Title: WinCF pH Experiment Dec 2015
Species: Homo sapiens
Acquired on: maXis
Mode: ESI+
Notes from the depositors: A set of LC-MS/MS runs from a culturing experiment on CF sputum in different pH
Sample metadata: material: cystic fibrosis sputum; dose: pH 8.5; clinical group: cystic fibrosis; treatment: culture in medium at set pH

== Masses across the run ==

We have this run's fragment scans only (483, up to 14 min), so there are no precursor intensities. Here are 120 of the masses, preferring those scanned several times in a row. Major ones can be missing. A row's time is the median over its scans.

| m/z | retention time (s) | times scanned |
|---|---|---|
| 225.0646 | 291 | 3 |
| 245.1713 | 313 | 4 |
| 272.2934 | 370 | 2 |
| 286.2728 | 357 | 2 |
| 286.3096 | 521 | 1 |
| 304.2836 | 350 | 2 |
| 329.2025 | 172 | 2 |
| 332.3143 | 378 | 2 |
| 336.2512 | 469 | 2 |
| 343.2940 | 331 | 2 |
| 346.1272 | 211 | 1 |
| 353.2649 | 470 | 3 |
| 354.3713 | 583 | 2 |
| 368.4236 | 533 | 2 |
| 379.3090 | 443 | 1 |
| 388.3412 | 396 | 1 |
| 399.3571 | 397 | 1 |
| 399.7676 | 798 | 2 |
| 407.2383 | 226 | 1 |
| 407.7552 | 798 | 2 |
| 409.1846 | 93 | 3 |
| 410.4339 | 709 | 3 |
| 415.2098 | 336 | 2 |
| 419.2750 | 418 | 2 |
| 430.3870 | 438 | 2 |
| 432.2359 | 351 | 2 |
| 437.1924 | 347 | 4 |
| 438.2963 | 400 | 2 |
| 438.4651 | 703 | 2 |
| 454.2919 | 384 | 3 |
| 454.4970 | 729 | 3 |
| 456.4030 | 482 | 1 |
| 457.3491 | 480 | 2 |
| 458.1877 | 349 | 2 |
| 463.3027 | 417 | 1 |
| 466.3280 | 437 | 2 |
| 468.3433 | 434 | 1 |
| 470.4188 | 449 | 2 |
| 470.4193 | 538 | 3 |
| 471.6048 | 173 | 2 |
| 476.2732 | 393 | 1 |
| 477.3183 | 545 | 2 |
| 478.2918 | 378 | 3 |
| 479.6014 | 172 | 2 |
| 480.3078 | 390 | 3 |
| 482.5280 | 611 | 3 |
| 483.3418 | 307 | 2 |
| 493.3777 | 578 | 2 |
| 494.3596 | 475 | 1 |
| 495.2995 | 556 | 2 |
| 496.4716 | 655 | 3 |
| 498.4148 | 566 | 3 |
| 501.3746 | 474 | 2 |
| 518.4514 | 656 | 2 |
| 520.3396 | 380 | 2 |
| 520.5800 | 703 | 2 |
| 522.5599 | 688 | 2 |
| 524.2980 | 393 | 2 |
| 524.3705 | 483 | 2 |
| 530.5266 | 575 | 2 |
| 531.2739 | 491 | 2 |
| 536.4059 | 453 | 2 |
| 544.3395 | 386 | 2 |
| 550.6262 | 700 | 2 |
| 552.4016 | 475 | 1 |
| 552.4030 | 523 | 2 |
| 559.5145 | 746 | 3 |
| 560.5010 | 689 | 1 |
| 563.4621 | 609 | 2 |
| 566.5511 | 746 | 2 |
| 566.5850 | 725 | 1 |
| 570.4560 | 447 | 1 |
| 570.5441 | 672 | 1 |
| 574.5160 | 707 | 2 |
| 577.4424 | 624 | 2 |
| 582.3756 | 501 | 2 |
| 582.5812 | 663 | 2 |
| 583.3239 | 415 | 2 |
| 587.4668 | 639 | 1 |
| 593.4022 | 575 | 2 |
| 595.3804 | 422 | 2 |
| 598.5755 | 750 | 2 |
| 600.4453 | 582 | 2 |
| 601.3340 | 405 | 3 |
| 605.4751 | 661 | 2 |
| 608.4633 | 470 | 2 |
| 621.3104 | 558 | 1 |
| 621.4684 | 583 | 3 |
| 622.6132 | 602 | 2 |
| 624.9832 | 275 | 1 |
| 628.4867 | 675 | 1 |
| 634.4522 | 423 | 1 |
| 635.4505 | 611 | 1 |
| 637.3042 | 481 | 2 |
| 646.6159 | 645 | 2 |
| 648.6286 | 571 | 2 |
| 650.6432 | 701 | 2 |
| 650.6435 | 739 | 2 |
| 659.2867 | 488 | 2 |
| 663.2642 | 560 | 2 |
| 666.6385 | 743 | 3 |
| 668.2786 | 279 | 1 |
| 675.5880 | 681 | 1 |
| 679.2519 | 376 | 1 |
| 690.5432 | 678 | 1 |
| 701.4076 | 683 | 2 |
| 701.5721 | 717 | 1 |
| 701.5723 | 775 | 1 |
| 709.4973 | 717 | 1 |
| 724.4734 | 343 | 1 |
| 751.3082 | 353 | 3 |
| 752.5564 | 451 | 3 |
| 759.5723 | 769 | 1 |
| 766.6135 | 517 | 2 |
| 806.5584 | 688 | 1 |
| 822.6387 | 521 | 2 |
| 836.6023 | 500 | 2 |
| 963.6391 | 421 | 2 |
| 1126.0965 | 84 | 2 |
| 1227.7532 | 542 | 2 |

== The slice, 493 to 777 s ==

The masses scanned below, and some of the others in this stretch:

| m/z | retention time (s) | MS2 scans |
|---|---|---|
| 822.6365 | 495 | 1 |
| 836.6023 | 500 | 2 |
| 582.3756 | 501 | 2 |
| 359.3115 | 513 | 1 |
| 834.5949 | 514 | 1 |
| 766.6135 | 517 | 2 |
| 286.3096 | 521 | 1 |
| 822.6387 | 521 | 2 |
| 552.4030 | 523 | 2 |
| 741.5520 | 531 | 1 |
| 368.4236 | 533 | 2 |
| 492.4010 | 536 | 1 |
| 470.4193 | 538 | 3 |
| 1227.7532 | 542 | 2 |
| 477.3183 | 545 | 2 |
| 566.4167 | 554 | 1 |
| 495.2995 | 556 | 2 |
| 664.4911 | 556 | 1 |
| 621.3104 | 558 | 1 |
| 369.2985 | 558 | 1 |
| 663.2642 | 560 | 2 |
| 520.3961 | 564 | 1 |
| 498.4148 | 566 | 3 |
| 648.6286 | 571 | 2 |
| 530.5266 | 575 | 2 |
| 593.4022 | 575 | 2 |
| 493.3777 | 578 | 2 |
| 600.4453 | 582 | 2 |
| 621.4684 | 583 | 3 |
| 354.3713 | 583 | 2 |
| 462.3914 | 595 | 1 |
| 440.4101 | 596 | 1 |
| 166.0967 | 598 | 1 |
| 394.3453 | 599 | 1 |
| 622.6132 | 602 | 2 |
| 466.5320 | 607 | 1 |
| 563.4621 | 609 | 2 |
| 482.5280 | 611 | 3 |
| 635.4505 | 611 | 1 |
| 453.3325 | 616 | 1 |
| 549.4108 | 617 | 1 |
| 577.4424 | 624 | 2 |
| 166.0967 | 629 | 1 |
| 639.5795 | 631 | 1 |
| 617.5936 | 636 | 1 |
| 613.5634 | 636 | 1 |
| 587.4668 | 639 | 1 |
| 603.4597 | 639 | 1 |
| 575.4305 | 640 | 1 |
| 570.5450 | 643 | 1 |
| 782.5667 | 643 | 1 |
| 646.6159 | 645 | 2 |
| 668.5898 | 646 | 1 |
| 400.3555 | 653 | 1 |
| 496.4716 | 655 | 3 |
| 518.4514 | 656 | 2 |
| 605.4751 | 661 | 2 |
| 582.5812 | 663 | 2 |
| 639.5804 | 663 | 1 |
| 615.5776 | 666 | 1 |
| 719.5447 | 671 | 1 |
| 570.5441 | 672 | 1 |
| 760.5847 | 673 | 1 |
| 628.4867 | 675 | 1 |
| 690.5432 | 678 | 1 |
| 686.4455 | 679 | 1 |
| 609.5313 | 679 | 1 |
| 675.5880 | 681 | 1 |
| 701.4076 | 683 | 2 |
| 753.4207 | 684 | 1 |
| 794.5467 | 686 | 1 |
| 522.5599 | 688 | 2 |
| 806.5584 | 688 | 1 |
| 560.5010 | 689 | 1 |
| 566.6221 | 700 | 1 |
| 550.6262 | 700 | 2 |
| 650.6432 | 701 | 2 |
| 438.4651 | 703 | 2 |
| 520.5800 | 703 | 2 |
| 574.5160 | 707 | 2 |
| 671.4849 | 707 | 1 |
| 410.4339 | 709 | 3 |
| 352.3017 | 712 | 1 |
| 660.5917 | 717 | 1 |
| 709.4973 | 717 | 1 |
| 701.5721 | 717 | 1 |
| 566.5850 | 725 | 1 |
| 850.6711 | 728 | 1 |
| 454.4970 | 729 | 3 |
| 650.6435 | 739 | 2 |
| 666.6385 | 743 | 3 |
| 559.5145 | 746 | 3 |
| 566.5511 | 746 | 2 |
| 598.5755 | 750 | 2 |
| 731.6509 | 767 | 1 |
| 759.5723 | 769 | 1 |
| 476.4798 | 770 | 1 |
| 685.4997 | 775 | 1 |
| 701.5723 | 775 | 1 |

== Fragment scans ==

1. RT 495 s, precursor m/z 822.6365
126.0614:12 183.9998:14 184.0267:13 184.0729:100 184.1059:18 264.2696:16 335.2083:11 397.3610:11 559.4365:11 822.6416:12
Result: Lipid: PC O-40:5 (C48H88NO7P, [M+H]+).
Peak assignments:
- 822.6416: precursor
- 335.2083: C19H29NO4+•
- 184.0729: C5H15NO4P+
- 184.0267: C8H9O3P+•
- 183.9998: C3H7NO6P+

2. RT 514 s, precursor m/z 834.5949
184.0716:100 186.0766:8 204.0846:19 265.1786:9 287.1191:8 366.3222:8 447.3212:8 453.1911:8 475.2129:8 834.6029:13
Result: Lipid: PC 40:6 (C48H84NO8P, [M+H]+).
Peak assignments:
- 834.6029: precursor
- 265.1786: C16H25O3+
- 204.0846: C8H14NO5+
- 184.0716: C5H15NO4P+

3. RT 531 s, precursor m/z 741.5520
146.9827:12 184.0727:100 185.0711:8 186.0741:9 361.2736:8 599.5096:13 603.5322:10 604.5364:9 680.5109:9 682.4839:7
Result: Tentative composition C41H78N2O7P+. (p = 0.58).
Peak assignments:
- 186.0741: C8H12NO4+
- 184.0727: C5H15NO4P+
- 146.9827: C4H4O4P+

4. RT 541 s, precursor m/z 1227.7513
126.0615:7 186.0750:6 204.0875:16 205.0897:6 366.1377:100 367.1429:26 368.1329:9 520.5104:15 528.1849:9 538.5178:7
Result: C60H111N2O23+; most likely C60H110N2O23 as [M+H]+. No structure assigned. (p = 0.81).
Peak assignments:
- 368.1329: C17H22NO8+
- 366.1377: C14H24NO10+
- 204.0875: C11H12N2O2+•
- 186.0750: C8H12NO4+
Chance of each structure for C60H110N2O23 [M+H]+:
- GA1 d18:1/16:0, CCCCCCCCCCCCCC=CC(O)C(COC1OC(CO)C(OC2OC(CO)C(OC3OC(CO)C(O)C(OC4OC(CO)C(O)C(O)C4O)C3NC(C)=O)C(O)C2O)C(O)C1O)NC(=O)CCCCCCCCCCCCCCC (0.08)
- Gb4Cer d18:1/16:0, CCCCCCCCCCCCCC=CC(O)C(COC1OC(CO)C(OC2OC(CO)C(OC3OC(CO)C(O)C(OC4OC(CO)C(O)C(O)C4NC(C)=O)C3O)C(O)C2O)C(O)C1O)NC(=O)CCCCCCCCCCCCCCC (0.08)
- GA1 d18:0/32:6, CCCCCCCCCC=CCCCCC(=O)NC(COC1OC(CO)C(OC2OC(CO)C(OC3OC(CO)C(O)C(OC4OC(CO)C(O)C(O)C4O)C3NC(C)=O)C(O)C2O)C(O)C1O)C(O)CCCCCCCCCCCCCCC (0.06)
- GA1 d18:0/28:5, CCCCCCC=CCCCCCCCC(=O)NC(COC1OC(CO)C(OC2OC(CO)C(OC3OC(CO)C(O)C(OC4OC(CO)C(O)C(O)C4O)C3NC(C)=O)C(O)C2O)C(O)C1O)C(O)CCCCCCCCCCCCCCC (0.06)
- GA1 d20:0/14:1, CCCCC=CCCCCCCCC(=O)NC(COC1OC(CO)C(OC2OC(CO)C(OC3OC(CO)C(O)C(OC4OC(CO)C(O)C(O)C4O)C3NC(C)=O)C(O)C2O)C(O)C1O)C(O)CCCCCCCCCCCCCCCCC (0.05)
- something else (0.67)

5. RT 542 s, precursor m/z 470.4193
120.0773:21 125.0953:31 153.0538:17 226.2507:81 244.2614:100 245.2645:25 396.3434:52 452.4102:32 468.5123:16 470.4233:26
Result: Tentative composition C28H56NO4+. (p = 0.85).
Peak assignments:
- 470.4233: precursor
- 452.4102: C28H54NO3+ loss of H2O
- 396.3434: C24H46NO3+ loss of C4H10O
- 244.2614: C15H34NO+
- 226.2507: C15H32N+
- 153.0538: C8H9O3+
- 125.0953: C8H13O+

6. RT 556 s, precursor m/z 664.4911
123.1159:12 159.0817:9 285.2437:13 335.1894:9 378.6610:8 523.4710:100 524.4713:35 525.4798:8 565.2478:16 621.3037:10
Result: phosphatidylethanolamine; PE 30:0; C35H70NO8P; [M+H]+. Sum composition; the individual chains are not resolved.
Peak assignments:
- 523.4710: C33H63O4+ loss of C2H8NO4P
- 285.2437: C20H31N+•
- 123.1159: C9H15+

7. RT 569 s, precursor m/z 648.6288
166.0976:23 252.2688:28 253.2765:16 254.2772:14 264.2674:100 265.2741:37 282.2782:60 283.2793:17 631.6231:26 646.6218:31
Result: ceramide; Cer 18:1;O2/24:1; C42H81NO3; [M+H]+. Double-bond positions are not determined.
Peak assignments:
- 282.2782: C18H36NO+
- 264.2674: C18H34N+
- 252.2688: C17H34N+
- 166.0976: C10H14O2+•

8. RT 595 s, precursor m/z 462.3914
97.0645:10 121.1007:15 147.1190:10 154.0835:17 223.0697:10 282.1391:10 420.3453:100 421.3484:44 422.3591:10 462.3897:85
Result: Losses from the precursor: C3H6 to 420.3453. Low-mass fragments fit 121.1007 C9H13+.

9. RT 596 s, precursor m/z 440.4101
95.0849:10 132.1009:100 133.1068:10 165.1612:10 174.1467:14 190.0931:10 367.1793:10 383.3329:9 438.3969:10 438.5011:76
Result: Tentative composition C27H54NO3+. A better scan would help confirm this.

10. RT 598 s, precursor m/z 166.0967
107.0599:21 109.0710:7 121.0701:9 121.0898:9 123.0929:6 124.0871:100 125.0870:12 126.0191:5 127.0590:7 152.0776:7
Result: C8H12N3O+; most likely C8H11N3O as [M+H]+. No structure assigned. A better scan would help confirm this. (p = 0.88).
Peak assignments:
- 124.0871: C6H10N3+ loss of C2H2O
- 107.0599: C6H7N2+ loss of C2H5NO

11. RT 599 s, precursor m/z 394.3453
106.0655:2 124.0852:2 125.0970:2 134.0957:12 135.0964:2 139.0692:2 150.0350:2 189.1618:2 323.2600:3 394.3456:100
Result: Tentative composition C28H44N+. A better scan would help confirm this.

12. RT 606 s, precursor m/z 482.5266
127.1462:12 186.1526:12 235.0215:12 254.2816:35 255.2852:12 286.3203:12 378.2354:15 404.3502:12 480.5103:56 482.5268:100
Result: The ion is C32H68NO+. A better scan would help confirm this.

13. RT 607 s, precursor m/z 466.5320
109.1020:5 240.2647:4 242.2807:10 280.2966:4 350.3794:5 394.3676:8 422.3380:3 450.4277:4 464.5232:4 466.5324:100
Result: Tentative composition C32H68N+.

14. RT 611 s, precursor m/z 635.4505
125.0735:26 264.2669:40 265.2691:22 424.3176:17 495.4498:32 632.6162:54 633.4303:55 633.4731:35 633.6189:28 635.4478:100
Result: No annotation.

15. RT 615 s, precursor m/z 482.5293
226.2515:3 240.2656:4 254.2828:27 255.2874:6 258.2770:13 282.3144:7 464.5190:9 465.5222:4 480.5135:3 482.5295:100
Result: C32H68NO+; most likely C32H67NO as [M+H]+. No structure assigned. (p = 0.80).
Peak assignments:
- 482.5295: precursor
- 464.5190: C32H66N+ loss of H2O
- 282.3144: C19H40N+
- 258.2770: C16H36NO+
- 254.2828: C17H36N+
- 226.2515: C15H32N+
Chance of each structure for C32H67NO [M+H]+:
- N-hexadecylhexadecan-1-amine oxide, CCCCCCCCCCCCCCCC[NH+]([O-])CCCCCCCCCCCCCCCC (0.26)
- CCCCCCCCCCCCCCCCCC[NH+]([O-])CCCCCCCCCCCCCC (in silico) (0.05)
- something else (0.69)

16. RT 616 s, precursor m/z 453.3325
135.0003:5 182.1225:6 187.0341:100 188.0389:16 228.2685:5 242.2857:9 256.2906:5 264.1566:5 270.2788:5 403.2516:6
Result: Tentative composition C30H45O3+. A better scan would help confirm this. Much of the strong signal is not assigned to this ion.

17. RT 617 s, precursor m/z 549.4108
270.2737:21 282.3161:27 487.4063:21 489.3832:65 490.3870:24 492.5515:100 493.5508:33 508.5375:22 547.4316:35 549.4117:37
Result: Tentative composition C33H57O6+. A better scan would help confirm this. Much of the strong signal is not assigned to this ion.

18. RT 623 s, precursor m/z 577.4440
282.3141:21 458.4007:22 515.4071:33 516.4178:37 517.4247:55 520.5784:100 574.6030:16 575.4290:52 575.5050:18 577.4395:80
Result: Tentative composition C35H61O6+. A better scan would help confirm this. Much of the strong signal is not assigned to this ion.

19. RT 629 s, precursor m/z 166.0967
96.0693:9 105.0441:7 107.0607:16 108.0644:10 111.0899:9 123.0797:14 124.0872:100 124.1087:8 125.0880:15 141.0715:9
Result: C8H12N3O+; most likely C8H11N3O as [M+H]+. No structure assigned. A better scan would help confirm this. (p = 0.79).
Peak assignments:
- 124.0872: C6H10N3+ loss of C2H2O
- 107.0607: C6H7N2+ loss of C2H5NO
- 105.0441: C6H5N2+ loss of C2H7NO

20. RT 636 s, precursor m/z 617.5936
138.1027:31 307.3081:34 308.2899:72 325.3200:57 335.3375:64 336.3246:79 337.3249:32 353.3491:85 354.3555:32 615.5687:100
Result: Tentative composition C40H77N2O2+. A better scan would help confirm this.

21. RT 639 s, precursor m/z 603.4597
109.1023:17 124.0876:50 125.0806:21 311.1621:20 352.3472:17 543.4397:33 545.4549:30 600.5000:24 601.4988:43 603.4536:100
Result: Losses from the precursor: C2H4O2 to 543.4397.

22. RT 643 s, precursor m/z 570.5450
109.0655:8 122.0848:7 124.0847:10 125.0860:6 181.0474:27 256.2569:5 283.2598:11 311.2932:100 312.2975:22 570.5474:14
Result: Low-mass fragments fit 109.0655 C7H9O+. Formula candidates: C35H72NO4+ 0.15.

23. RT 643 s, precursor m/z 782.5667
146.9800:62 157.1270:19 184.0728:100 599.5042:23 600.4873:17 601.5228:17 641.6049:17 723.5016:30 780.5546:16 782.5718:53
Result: Tentatively the lipid PC 36:4 (C44H80NO8P, [M+H]+).

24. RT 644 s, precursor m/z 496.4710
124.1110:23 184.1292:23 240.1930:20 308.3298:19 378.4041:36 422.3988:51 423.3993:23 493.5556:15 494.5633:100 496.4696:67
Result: Low-mass fragments fit 124.1110 C8H14N+.

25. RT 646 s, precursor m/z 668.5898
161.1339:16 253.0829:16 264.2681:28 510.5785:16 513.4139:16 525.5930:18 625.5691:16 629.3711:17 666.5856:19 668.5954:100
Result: Tentative composition C42H79NNaO3+. This ion alone may not settle the call.

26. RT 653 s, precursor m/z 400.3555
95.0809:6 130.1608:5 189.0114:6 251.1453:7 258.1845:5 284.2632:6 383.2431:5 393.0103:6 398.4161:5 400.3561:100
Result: Tentative composition C27H46NO+. A better scan would help confirm this.

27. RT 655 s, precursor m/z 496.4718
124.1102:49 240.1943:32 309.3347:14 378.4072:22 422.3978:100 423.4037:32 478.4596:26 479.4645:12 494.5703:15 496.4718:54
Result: Tentative composition C31H62NO3+. (p = 0.51).
Peak assignments:
- 496.4718: precursor
- 478.4596: C31H60NO2+ loss of H2O
- 422.3978: C27H52NO2+ loss of C4H10O
- 378.4072: C26H52N+ loss of C5H10O3
- 240.1943: C14H26NO2+

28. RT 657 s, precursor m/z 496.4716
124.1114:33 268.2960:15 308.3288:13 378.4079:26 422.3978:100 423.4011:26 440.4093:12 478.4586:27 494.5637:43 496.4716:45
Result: Tentative composition C31H62NO3+. (p = 0.51).
Peak assignments:
- 496.4716: precursor
- 478.4586: C31H60NO2+ loss of H2O
- 440.4093: C27H54NO3+ loss of C4H8
- 422.3978: C27H52NO2+ loss of C4H10O
- 378.4079: C26H52N+ loss of C5H10O3
- 308.3288: C21H42N+ loss of C10H20O3
- 124.1114: C8H14N+

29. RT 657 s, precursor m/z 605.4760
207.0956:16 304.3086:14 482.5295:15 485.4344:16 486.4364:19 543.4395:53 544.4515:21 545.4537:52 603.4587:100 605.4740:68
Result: Tentative composition C37H65O6+. A better scan would help confirm this.

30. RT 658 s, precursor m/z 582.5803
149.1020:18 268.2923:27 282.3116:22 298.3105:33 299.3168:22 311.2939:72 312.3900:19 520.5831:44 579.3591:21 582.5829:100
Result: Formula candidates: C37H76NO3+ 0.26.

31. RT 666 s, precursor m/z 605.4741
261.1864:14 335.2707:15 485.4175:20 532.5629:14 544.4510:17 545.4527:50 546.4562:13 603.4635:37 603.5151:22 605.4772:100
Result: Tentatively Uvarigrandin A, CCCCCCCCCCC(O)C1CCC(C2CCC(C(O)CCCCCCCCCC(O)CCC3=CC(C)OC3=O)O2)O1 or a related isomer (C37H66O7, [M+H-H2O]+).

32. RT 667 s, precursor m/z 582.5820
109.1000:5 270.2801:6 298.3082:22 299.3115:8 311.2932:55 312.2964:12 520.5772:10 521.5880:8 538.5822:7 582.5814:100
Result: Formula candidates: C37H76NO3+ 0.45.

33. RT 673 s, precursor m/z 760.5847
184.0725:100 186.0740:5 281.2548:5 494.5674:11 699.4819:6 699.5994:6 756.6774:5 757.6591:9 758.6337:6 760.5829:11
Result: Probably PC 34:1, C42H82NO8P, as [M+H]+. (p = 0.75).
Peak assignments:
- 760.5829: precursor
- 494.5674: C34H72N+
- 184.0725: C5H15NO4P+

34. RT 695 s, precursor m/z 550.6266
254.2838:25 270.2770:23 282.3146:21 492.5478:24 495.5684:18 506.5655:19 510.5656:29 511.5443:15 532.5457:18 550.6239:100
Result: Tentative composition C38H80N+. Much of the strong signal is not assigned to this ion.

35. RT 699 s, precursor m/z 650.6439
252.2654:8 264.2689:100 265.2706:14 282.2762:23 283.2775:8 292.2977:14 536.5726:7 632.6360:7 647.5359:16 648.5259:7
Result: Cer 18:1;O2/24:0, C42H83NO3, [M+H]+; ceramide by its class-specific fragments. Double-bond positions are not determined.
Peak assignments:
- 632.6360: C42H82NO2+ loss of H2O
- 536.5726: C36H74NO+ loss of C6H10O2
- 292.2977: C20H38N+
- 282.2762: C18H36NO+
- 264.2689: C18H34N+

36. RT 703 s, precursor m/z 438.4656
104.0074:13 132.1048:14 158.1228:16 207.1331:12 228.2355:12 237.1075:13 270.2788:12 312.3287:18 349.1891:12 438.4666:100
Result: Tentative composition C29H60NO+. A better scan would help confirm this.

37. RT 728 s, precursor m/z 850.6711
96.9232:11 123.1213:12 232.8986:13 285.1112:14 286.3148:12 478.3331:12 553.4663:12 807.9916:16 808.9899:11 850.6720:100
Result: Tentative composition C48H93NNaO9+. This ion alone may not settle the call.

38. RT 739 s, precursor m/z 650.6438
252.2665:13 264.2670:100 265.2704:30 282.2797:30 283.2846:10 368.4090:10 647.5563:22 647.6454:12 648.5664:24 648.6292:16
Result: ceramide; Cer 18:1;O2/24:0; C42H83NO3; [M+H]+. Double-bond positions are not determined.
Peak assignments:
- 282.2797: C18H36NO+
- 264.2670: C18H34N+
- 252.2665: C17H34N+

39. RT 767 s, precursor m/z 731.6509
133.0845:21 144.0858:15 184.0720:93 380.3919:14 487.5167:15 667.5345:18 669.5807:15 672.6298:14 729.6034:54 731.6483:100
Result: No confident match or formula.

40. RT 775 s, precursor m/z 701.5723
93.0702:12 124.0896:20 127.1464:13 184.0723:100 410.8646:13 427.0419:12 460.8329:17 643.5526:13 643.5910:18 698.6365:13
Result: Low-mass fragments fit 93.0702 C7H9+.

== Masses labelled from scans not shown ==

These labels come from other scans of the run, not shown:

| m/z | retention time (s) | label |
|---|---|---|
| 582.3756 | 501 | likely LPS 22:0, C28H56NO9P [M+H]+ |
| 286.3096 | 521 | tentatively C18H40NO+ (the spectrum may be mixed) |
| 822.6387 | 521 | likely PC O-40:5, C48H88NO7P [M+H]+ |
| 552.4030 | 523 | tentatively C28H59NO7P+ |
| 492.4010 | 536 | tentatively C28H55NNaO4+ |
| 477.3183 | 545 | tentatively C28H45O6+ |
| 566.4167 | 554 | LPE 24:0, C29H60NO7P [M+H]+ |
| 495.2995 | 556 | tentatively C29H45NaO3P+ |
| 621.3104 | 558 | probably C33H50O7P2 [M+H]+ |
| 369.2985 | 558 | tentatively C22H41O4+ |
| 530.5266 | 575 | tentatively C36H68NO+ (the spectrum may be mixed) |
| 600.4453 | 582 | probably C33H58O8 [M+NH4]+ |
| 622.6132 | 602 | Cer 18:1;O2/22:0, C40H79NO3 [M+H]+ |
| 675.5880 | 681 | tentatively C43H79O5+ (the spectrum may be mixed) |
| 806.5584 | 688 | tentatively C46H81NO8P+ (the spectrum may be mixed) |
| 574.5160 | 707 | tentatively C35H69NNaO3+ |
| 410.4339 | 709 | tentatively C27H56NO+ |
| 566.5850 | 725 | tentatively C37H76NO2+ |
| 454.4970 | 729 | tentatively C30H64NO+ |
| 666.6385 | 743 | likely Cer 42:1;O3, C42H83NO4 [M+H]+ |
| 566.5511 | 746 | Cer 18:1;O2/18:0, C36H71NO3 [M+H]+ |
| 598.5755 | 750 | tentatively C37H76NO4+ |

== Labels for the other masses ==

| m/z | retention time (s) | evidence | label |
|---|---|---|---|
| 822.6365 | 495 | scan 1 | PC O-40:5, C48H88NO7P [M+H]+ |
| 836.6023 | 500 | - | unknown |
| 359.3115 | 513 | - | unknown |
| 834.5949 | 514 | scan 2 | PC 40:6, C48H84NO8P [M+H]+ |
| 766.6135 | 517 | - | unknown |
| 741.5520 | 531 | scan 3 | tentatively C41H78N2O7P+ |
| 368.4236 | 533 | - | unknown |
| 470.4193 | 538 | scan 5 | tentatively C28H56NO4+ |
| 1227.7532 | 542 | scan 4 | probably C60H110N2O23 [M+H]+ |
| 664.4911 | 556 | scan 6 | PE 30:0, C35H70NO8P [M+H]+ |
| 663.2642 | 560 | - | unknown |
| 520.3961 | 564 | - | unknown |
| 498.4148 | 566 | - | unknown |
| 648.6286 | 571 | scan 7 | Cer 18:1;O2/24:1, C42H81NO3 [M+H]+ |
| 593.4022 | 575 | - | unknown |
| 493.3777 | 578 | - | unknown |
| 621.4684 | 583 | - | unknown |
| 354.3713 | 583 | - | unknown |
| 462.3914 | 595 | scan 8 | unknown |
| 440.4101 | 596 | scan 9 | tentatively C27H54NO3+ |
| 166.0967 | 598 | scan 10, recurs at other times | probably C8H11N3O [M+H]+ (perhaps background, or a peak's tail) |
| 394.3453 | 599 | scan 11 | tentatively C28H44N+ |
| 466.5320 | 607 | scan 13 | tentatively C32H68N+ |
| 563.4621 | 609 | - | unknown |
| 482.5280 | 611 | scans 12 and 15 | probably C32H67NO [M+H]+ |
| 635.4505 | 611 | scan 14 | unknown |
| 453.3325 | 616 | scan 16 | tentatively C30H45O3+ (the spectrum may be mixed) |
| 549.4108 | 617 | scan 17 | tentatively C33H57O6+ (the spectrum may be mixed) |
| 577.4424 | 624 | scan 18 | tentatively C35H61O6+ (the spectrum may be mixed) |
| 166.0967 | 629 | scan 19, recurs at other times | probably C8H11N3O [M+H]+ (perhaps background, or a peak's tail) |
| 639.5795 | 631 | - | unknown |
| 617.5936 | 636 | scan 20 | tentatively C40H77N2O2+ |
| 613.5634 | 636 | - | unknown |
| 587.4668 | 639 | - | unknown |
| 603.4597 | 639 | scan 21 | unknown |
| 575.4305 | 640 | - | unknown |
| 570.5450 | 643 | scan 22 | unknown |
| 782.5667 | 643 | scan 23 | tentatively PC 36:4, C44H80NO8P [M+H]+ |
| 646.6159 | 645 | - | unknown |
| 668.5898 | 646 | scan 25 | tentatively C42H79NNaO3+ |
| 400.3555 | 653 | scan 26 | tentatively C27H46NO+ |
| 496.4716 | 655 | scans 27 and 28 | tentatively C31H62NO3+ |
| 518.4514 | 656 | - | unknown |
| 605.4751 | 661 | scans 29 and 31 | tentatively Uvarigrandin A or an isomer, C37H66O7 [M+H-H2O]+ |
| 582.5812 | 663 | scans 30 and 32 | unknown |
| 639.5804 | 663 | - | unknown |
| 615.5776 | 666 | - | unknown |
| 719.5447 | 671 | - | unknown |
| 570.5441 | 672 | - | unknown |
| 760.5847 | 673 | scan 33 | likely PC 34:1, C42H82NO8P [M+H]+ |
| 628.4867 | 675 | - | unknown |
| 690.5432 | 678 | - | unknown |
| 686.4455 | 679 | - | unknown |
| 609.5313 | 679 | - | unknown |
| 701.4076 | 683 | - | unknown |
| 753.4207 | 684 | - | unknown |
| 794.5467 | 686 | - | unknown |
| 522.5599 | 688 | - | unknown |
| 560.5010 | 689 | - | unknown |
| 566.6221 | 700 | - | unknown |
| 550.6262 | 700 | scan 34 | tentatively C38H80N+ (the spectrum may be mixed) |
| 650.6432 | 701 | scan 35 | Cer 18:1;O2/24:0, C42H83NO3 [M+H]+ |
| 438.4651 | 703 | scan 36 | tentatively C29H60NO+ |
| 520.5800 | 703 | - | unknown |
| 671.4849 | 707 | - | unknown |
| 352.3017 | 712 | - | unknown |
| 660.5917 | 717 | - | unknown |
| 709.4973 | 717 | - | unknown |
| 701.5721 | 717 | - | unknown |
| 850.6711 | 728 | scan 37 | tentatively C48H93NNaO9+ |
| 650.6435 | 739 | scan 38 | Cer 18:1;O2/24:0, C42H83NO3 [M+H]+ |
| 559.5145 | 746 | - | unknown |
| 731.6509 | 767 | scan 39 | unknown |
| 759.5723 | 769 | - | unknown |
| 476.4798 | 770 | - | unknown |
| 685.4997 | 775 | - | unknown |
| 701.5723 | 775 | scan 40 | unknown |